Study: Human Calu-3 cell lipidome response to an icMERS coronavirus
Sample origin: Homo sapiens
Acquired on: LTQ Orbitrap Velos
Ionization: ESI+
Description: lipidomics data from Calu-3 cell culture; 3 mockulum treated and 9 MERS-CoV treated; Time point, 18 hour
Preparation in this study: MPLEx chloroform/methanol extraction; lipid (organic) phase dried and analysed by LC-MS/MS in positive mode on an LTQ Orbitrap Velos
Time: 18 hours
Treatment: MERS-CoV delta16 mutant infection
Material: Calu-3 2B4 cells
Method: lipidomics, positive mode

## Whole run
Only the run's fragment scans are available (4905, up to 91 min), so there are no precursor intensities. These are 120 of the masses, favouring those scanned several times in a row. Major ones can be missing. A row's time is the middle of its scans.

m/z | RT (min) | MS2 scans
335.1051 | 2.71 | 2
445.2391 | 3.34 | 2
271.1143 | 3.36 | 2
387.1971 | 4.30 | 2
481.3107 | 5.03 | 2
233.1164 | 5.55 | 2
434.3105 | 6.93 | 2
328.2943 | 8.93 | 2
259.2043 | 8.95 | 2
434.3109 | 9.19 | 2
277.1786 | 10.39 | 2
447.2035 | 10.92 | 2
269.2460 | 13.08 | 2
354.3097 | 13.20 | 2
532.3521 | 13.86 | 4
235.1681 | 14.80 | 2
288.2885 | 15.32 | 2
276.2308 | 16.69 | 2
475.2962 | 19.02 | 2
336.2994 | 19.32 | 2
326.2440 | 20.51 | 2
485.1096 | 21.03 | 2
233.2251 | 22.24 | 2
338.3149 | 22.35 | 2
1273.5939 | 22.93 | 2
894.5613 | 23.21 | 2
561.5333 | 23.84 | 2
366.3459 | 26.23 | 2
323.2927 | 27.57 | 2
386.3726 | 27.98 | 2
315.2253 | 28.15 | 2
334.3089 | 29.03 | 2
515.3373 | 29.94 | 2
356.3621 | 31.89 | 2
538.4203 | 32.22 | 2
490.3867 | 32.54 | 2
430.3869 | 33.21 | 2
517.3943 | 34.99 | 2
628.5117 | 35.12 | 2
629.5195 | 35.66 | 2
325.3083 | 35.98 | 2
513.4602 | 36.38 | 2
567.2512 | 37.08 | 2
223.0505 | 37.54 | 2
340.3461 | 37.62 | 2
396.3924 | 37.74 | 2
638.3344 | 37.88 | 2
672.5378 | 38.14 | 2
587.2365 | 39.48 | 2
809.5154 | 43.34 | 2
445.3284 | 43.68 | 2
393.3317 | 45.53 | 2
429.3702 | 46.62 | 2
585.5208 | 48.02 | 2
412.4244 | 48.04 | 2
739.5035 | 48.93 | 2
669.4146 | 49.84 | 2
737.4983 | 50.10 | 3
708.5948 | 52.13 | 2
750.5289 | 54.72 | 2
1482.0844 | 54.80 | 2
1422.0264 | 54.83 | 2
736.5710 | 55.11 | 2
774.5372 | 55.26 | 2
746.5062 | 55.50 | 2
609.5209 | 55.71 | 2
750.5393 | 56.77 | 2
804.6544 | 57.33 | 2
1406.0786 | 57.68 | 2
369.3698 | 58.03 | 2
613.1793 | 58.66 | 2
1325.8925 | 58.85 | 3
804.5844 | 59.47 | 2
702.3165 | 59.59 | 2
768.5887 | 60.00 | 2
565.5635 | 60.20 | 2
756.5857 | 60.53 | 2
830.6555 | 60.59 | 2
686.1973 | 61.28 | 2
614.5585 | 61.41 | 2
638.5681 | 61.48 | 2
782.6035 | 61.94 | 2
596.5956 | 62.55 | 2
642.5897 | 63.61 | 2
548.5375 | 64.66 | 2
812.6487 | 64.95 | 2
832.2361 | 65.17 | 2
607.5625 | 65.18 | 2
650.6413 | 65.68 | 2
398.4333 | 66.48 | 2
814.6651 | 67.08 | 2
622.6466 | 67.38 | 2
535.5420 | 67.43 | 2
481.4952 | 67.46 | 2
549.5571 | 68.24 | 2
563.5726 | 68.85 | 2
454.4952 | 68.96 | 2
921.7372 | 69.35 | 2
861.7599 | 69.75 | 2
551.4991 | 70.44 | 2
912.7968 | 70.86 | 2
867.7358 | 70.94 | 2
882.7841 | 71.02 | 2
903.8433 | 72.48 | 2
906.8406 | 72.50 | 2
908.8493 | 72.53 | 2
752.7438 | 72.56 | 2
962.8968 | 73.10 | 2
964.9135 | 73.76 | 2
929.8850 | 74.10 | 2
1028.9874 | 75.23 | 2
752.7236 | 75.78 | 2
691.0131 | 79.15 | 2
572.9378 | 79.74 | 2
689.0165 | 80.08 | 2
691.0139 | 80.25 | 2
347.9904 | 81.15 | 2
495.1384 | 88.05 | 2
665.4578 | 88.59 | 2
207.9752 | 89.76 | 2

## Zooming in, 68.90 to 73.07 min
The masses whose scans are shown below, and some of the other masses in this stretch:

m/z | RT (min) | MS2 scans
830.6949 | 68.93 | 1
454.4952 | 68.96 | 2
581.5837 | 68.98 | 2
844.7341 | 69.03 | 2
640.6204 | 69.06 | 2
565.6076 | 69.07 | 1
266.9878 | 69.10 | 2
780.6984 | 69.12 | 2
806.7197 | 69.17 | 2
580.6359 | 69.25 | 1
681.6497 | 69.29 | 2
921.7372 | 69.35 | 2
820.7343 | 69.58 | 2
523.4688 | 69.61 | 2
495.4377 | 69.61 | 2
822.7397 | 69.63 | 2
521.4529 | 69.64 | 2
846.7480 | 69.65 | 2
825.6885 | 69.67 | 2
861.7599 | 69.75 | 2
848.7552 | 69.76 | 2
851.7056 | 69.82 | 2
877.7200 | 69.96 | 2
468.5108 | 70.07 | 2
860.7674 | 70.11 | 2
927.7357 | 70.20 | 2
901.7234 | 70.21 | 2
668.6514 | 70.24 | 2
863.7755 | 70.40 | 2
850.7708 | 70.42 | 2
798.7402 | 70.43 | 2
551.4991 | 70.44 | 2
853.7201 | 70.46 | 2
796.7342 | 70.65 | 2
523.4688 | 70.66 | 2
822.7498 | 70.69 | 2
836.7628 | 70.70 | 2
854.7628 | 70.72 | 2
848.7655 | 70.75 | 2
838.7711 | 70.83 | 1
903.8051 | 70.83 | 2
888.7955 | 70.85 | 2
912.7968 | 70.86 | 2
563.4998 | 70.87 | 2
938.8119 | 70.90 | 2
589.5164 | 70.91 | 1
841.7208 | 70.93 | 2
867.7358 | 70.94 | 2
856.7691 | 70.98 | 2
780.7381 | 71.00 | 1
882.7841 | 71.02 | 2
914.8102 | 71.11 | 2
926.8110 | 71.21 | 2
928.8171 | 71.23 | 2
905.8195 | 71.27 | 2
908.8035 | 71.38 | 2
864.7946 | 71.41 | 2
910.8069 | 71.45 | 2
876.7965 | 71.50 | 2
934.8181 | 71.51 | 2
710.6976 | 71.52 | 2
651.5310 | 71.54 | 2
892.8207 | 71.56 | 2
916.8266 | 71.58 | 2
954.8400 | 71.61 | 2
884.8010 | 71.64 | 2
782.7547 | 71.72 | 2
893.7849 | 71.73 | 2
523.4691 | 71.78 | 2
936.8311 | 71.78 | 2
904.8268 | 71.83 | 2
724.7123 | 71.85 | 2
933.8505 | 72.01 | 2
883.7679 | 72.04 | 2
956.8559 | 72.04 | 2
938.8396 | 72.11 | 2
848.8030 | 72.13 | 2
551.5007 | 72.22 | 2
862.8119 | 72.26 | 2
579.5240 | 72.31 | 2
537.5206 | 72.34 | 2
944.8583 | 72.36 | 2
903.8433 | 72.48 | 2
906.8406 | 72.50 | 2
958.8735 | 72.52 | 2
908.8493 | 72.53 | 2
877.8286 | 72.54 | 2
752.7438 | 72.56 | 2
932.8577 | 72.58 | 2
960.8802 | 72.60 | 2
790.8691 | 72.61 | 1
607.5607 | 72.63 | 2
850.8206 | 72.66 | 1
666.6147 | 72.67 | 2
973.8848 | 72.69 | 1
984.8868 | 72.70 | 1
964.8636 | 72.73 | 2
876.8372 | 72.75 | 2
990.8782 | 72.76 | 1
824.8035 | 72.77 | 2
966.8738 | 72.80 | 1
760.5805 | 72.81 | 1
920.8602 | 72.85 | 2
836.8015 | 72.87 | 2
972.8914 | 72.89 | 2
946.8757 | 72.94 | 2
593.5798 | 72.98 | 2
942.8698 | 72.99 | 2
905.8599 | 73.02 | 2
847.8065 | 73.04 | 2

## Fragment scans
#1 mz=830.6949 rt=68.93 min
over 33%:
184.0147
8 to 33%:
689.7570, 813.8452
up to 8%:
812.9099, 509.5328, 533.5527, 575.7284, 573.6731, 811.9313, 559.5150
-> Tentatively the lipid PC O-40:1 (C48H96NO7P, [M+H]+).
Peaks: 184.0147 = C7H7NO3P+

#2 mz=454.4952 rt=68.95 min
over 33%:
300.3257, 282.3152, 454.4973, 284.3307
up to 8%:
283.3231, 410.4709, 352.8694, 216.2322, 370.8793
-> Ion C30H64NO+, likely [M]+ of C30H64NO; structure open.
Peaks: 282.3152 = C19H40N+ loss of C11H24O; 284.3307 = C19H42N+ loss of C11H22O; 300.3257 = C19H42NO+ loss of C11H22; 454.4973 = precursor

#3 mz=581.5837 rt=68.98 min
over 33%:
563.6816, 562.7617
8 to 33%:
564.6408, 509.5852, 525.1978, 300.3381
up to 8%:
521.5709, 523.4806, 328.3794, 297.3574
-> Likely inorganic or metal-containing ion.

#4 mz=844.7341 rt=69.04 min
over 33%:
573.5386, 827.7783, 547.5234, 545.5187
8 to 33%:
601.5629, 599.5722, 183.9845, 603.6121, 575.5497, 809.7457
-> Best ion formula, uncertain: C53H98NO6+. A better scan would help confirm this. Some main peaks are unassigned, so the spectrum may be mixed.

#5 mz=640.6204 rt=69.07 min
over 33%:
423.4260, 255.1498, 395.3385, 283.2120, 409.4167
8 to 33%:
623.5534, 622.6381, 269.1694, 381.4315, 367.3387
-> Best ion formula, uncertain: C40H82NO4+.

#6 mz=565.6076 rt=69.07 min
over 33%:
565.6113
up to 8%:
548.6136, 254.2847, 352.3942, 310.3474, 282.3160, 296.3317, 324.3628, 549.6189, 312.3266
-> The ion is C38H78NO+. The selected precursor is its M+1 isotope peak.

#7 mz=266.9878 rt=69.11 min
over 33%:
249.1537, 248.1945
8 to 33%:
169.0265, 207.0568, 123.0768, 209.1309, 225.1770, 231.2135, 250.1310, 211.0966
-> Likely inorganic or metal-containing ion. A better scan would help confirm this.

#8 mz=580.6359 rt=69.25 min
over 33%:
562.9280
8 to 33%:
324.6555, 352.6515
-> Best ion formula, uncertain: C39H82NO+.

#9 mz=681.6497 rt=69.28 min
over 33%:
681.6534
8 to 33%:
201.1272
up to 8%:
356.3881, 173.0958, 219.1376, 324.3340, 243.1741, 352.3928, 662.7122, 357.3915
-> Best ion formula, uncertain: C42H85N2O4+. This ion alone may not settle the call.
Peaks: 173.0958 = C12H13O+; 201.1272 = C14H17O+; 219.1376 = C14H19O2+; 243.1741 = C17H23O+; 352.3928 = C24H50N+; 356.3881 = C23H50NO+; 681.6534 = precursor

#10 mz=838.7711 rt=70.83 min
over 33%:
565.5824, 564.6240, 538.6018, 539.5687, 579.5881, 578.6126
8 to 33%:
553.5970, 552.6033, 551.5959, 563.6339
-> Best ion formula, uncertain: C52H102NO6+. The selected precursor is its M+2 isotope peak.

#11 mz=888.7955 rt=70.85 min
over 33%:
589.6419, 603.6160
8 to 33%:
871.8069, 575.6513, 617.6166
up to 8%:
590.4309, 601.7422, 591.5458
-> The ion is C56H106NO6+. A better scan would help confirm this.

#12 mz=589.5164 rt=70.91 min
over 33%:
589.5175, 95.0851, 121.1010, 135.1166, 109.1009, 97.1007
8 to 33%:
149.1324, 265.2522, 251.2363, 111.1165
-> The ion is C38H69O4+. Class: Glycerolipids.
Peaks: 95.0851 = C7H11+; 97.1007 = C7H13+; 109.1009 = C8H13+; 111.1165 = C8H15+; 121.1010 = C9H13+; 135.1166 = C10H15+; 149.1324 = C11H17+; 251.2363 = C17H31O+; 265.2522 = C18H33O+; 589.5175 = precursor

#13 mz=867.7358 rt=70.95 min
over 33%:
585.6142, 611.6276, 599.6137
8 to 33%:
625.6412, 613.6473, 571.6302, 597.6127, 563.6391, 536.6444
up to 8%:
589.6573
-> The ion is C54H100NaO6+. A better scan would help confirm this.

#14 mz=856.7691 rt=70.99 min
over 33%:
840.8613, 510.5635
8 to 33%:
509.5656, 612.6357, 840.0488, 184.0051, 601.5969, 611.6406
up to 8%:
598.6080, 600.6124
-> Best ion formula, uncertain: C55H102NO5+. A better scan would help confirm this.

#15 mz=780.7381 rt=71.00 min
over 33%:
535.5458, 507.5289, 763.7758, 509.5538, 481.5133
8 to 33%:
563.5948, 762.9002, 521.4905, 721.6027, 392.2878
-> Best ion formula, uncertain: C49H98NO5+. A better scan would help confirm this.

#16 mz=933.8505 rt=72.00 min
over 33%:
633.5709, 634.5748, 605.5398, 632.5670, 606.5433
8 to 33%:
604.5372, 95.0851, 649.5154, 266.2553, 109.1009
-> Level 4: C58H109NO6 | [M+NH4]+.
Peaks: 95.0851 = C7H11+; 109.1009 = C8H13+; 605.5398 = C38H71NO4+•; 606.5433 = C38H72NO4+; 633.5709 = C40H75NO4+•; 634.5748 = C40H76NO4+

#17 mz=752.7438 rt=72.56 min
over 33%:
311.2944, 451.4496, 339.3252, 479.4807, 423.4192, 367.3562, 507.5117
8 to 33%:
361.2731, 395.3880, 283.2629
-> Best ion formula, uncertain: C48H98NO4+.
Peaks: 283.2629 = C18H35O2+; 311.2944 = C20H39O2+; 339.3252 = C22H43O2+; 367.3562 = C24H47O2+; 395.3880 = C26H51O2+; 423.4192 = C28H55O2+; 451.4496 = C30H59O2+; 479.4807 = C32H63O2+; 507.5117 = C34H67O2+

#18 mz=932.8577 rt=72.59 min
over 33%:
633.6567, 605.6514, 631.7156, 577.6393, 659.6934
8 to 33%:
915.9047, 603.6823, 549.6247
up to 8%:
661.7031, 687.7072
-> Best ion formula, uncertain: C59H114NO6+. A better scan would help confirm this.

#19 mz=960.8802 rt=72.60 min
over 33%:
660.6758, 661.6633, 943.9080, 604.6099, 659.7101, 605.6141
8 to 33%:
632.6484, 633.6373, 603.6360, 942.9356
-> Best ion formula, uncertain: C61H116NO6+. The selected precursor is its M+2 isotope peak.

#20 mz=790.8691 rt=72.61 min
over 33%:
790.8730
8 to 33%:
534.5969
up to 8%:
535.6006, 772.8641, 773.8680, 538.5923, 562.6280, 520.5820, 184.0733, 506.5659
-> [M+H]+ of C54H111NO; a weak lead is N,N-dioctadecyloctadecan-1-amine oxide, CCCCCCCCCCCCCCCCCC[N+]([O-])(CCCCCCCCCCCCCCCCCC)CCCCCCCCCCCCCCCCCC or something close to it.
Peaks: 506.5659 = C35H72N+; 520.5820 = C36H74N+; 534.5969 = C37H76N+; 538.5923 = C36H76NO+; 562.6280 = C39H80N+; 772.8641 = C54H110N+ loss of H2O; 790.8730 = precursor

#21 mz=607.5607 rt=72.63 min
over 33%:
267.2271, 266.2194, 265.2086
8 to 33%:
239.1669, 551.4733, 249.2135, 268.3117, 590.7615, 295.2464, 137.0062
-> The ion is C39H75O4+. A better scan would help confirm this.

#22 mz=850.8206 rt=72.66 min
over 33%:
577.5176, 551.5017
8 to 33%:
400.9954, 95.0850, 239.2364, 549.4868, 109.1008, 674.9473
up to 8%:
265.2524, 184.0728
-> Best ion formula, uncertain: C54H108NO5+. A better scan would help confirm this. Some main peaks are unassigned, so the spectrum may be mixed.

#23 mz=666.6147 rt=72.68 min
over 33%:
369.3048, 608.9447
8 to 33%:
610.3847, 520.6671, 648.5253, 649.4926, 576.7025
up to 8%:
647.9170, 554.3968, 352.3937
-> Best ion formula, uncertain: C45H80NO2+. A better scan would help confirm this.

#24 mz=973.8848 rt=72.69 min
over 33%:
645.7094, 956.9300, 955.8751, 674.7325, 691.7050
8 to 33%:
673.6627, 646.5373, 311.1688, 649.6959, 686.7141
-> Best ion formula, uncertain: C61H117N2O6+. This ion alone may not settle the call.

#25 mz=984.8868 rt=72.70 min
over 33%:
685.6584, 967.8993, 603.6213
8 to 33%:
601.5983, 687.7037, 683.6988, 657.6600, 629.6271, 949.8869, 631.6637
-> Best ion formula, uncertain: C63H118NO6+. A better scan would help confirm this.

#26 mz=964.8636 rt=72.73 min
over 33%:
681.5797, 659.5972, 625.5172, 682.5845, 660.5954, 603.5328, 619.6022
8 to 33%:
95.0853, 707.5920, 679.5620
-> Best ion formula, uncertain: C63H114NO5+. A better scan would help confirm this.
Peaks: 95.0853 = C7H11+; 603.5328 = C39H71O4+; 619.6022 = C41H79O3+; 625.5172 = C41H69O4+; 659.5972 = C43H79O4+; 679.5620 = C45H75O4+; 681.5797 = C45H77O4+

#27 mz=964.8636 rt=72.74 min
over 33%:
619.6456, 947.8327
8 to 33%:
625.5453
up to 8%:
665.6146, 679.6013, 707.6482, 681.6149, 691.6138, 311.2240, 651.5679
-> Best ion formula, uncertain: C63H114NO5+. A better scan would help confirm this.

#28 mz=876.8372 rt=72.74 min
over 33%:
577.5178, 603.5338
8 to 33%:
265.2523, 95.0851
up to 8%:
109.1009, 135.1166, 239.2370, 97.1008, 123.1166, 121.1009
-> Low-mass fragments fit 135.1166 C10H15+, 109.1009 C8H13+, 97.1008 C7H13+, 95.0851 C7H11+. No formula scored well. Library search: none.

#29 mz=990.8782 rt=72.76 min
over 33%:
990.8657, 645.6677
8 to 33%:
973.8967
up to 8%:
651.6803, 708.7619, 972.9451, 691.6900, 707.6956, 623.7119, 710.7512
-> Best ion formula, uncertain: C65H116NO5+. A better scan would help confirm this.

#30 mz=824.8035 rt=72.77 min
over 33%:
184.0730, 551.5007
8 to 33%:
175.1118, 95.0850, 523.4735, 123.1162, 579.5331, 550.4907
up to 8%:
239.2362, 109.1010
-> Low-mass fragments fit 123.1162 C9H15+, 109.1010 C8H13+, 95.0850 C7H11+. No formula scored well. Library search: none.

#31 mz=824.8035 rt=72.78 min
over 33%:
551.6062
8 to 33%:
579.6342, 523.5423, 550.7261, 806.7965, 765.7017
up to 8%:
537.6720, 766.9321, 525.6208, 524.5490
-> Best ion formula, uncertain: C52H106NO5+. A better scan would help confirm this. Some main peaks are unassigned, so the spectrum may be mixed.

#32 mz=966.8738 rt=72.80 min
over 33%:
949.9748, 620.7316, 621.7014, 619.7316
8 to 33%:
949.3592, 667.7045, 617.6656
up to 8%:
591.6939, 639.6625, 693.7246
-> Best ion formula, uncertain: C63H114NO5+. The selected precursor is its M+2 isotope peak.

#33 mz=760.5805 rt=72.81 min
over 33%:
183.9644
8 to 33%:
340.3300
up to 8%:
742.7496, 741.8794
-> Likely the lipid PC 34:1 (C42H82NO8P, [M+H]+). A better scan would help confirm this.
Peaks: 183.9644 = C2H3NO7P+

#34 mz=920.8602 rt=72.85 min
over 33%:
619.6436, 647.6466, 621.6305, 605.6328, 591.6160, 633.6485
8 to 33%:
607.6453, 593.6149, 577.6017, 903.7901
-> Best ion formula, uncertain: C58H114NO6+. A better scan would help confirm this.

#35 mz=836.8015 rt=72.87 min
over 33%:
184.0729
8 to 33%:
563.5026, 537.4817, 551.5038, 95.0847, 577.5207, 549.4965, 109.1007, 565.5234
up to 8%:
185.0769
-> Low-mass fragments fit 109.1007 C8H13+, 95.0847 C7H11+. No formula scored well. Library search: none.

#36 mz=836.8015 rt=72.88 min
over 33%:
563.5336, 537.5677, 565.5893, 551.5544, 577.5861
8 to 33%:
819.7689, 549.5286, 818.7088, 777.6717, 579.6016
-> Best ion formula, uncertain: C53H106NO5+.

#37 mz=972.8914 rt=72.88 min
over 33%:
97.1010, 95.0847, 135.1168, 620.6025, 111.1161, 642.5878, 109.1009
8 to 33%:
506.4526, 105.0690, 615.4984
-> Best ion formula, uncertain: C62H118NO6+.
Peaks: 95.0847 = C7H11+; 97.1010 = C7H13+; 105.0690 = C8H9+; 109.1009 = C8H13+; 111.1161 = C8H15+; 135.1168 = C10H15+

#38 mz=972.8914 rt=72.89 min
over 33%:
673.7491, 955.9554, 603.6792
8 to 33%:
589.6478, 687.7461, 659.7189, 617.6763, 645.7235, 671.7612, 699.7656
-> Best ion formula, uncertain: C62H118NO6+.

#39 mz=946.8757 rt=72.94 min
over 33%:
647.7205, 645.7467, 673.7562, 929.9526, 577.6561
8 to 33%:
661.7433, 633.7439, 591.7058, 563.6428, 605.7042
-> Best ion formula, uncertain: C60H116NO6+.

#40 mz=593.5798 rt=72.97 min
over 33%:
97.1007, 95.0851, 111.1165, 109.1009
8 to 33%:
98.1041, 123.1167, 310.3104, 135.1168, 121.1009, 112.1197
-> Low-mass fragments fit 135.1168 C10H15+, 123.1167 C9H15+, 121.1009 C9H13+, 111.1165 C8H15+, 109.1009 C8H13+, 97.1007 C7H13+, 95.0851 C7H11+. No formula scored well. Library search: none.

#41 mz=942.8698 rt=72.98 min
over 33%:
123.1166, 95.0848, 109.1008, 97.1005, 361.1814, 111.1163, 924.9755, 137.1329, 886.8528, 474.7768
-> Low-mass fragments fit 137.1329 C10H17+, 123.1166 C9H15+, 111.1163 C8H15+, 109.1008 C8H13+, 97.1005 C7H13+, 95.0848 C7H11+. No formula scored well. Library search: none.

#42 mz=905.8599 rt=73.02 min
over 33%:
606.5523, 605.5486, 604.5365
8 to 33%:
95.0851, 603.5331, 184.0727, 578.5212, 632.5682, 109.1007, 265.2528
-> Best ion formula, uncertain: C57H113N2O5+. A better scan would help confirm this.

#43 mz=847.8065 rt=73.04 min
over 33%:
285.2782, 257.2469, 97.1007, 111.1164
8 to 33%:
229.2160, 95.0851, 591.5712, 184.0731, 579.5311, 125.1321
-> Best ion formula, uncertain: C55H107O5+.
Peaks: 95.0851 = C7H11+; 97.1007 = C7H13+; 111.1164 = C8H15+; 125.1321 = C9H17+; 229.2160 = C14H29O2+; 257.2469 = C16H33O2+; 285.2782 = C18H37O2+; 579.5311 = C37H71O4+; 591.5712 = C39H75O3+

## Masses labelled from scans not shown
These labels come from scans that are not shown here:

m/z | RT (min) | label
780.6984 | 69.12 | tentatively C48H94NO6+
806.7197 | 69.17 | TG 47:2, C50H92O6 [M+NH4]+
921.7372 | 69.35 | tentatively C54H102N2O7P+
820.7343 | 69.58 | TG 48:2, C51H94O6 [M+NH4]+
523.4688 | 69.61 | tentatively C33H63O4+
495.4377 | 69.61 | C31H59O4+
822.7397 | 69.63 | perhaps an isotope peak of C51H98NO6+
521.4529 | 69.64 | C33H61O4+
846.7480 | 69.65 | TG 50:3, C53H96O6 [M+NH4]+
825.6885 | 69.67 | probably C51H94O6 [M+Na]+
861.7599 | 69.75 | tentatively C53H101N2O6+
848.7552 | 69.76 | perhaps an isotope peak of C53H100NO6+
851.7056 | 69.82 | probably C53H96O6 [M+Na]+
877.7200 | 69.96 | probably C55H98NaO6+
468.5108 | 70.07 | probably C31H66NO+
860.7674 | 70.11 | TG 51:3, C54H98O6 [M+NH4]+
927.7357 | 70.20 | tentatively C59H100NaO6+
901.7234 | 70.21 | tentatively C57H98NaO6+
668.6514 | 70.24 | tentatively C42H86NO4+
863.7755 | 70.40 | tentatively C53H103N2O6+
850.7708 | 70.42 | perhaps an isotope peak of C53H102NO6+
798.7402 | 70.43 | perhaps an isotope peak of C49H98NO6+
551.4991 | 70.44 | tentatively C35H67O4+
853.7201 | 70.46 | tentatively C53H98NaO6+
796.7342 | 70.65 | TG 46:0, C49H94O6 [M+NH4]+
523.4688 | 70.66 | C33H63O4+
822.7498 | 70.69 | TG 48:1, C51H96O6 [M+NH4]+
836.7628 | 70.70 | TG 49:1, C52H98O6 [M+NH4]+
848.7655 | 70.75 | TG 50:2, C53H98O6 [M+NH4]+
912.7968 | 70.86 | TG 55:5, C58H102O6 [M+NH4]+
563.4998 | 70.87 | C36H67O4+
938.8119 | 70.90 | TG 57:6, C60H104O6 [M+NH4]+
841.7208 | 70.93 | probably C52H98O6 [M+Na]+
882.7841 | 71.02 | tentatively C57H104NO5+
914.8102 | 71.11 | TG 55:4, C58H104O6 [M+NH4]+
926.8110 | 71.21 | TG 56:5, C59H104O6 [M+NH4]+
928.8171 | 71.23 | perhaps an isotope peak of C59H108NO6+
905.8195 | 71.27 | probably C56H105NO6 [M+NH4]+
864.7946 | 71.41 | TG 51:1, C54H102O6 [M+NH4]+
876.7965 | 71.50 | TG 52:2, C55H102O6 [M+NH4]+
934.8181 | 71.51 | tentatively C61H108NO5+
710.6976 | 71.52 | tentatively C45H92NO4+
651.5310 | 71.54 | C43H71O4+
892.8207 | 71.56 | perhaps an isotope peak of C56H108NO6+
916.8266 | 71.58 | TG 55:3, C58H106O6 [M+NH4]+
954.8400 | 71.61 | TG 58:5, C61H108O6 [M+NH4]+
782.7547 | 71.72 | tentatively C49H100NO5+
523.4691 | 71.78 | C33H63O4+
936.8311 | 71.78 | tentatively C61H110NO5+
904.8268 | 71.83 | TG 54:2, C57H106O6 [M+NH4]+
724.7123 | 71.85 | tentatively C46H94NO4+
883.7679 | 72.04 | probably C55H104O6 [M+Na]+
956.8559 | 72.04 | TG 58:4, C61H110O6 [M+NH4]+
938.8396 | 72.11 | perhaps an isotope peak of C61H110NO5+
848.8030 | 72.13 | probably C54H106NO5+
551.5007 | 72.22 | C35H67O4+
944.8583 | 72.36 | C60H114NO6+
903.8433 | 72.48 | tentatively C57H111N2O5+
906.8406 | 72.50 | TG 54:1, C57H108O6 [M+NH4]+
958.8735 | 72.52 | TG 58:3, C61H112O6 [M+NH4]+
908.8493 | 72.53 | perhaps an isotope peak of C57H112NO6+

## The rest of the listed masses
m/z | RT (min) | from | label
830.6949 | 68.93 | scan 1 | tentatively PC O-40:1, C48H96NO7P [M+H]+
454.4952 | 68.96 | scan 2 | probably C30H64NO [M]+
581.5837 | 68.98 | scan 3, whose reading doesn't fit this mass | unlabelled
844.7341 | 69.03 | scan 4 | tentatively C53H98NO6+ (the spectrum may be mixed)
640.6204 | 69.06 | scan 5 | tentatively C40H82NO4+
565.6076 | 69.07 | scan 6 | perhaps an isotope peak of C38H78NO+
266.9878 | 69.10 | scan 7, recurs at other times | probably an inorganic or metal-containing ion (perhaps background, or a peak's tail)
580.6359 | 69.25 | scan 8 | tentatively C39H82NO+
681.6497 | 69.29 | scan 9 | tentatively C42H85N2O4+
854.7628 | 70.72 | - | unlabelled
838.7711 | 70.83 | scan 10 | perhaps an isotope peak of C52H102NO6+
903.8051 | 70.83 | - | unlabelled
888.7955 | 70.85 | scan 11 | probably C56H106NO6+
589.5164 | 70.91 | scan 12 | C38H69O4+
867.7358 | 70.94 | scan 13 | probably C54H100NaO6+
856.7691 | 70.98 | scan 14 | tentatively C55H102NO5+
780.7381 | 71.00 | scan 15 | tentatively C49H98NO5+
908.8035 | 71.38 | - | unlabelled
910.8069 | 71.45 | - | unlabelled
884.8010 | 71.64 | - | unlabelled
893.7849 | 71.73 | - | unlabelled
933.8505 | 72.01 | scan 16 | probably C58H109NO6 [M+NH4]+
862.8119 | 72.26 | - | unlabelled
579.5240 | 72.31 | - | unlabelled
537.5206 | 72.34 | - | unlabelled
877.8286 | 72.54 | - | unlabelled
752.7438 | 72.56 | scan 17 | tentatively C48H98NO4+
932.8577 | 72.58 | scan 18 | tentatively C59H114NO6+
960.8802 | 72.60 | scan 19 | perhaps an isotope peak of C61H116NO6+
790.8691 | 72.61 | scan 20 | tentatively N,N-dioctadecyloctadecan-1-amine oxide or an isomer, C54H111NO [M+H]+, usually a lab contaminant
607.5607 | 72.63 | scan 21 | probably C39H75O4+
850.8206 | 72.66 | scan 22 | tentatively C54H108NO5+ (the spectrum may be mixed)
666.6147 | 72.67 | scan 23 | tentatively C45H80NO2+
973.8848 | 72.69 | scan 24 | tentatively C61H117N2O6+
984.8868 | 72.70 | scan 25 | tentatively C63H118NO6+
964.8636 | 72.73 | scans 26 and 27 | tentatively C63H114NO5+
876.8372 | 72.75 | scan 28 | unlabelled
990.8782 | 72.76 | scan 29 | tentatively C65H116NO5+
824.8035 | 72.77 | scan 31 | tentatively C52H106NO5+ (the spectrum may be mixed)
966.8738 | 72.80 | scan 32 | perhaps an isotope peak of C63H114NO5+
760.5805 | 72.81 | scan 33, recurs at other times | likely PC 34:1, C42H82NO8P [M+H]+ (perhaps background, or a peak's tail)
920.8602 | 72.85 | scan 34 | tentatively C58H114NO6+
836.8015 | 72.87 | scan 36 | tentatively C53H106NO5+
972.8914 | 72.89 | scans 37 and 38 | tentatively C62H118NO6+
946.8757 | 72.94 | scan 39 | tentatively C60H116NO6+
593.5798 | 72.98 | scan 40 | unlabelled
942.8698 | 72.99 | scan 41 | unlabelled
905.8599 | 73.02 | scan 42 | tentatively C57H113N2O5+
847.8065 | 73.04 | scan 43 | tentatively C55H107O5+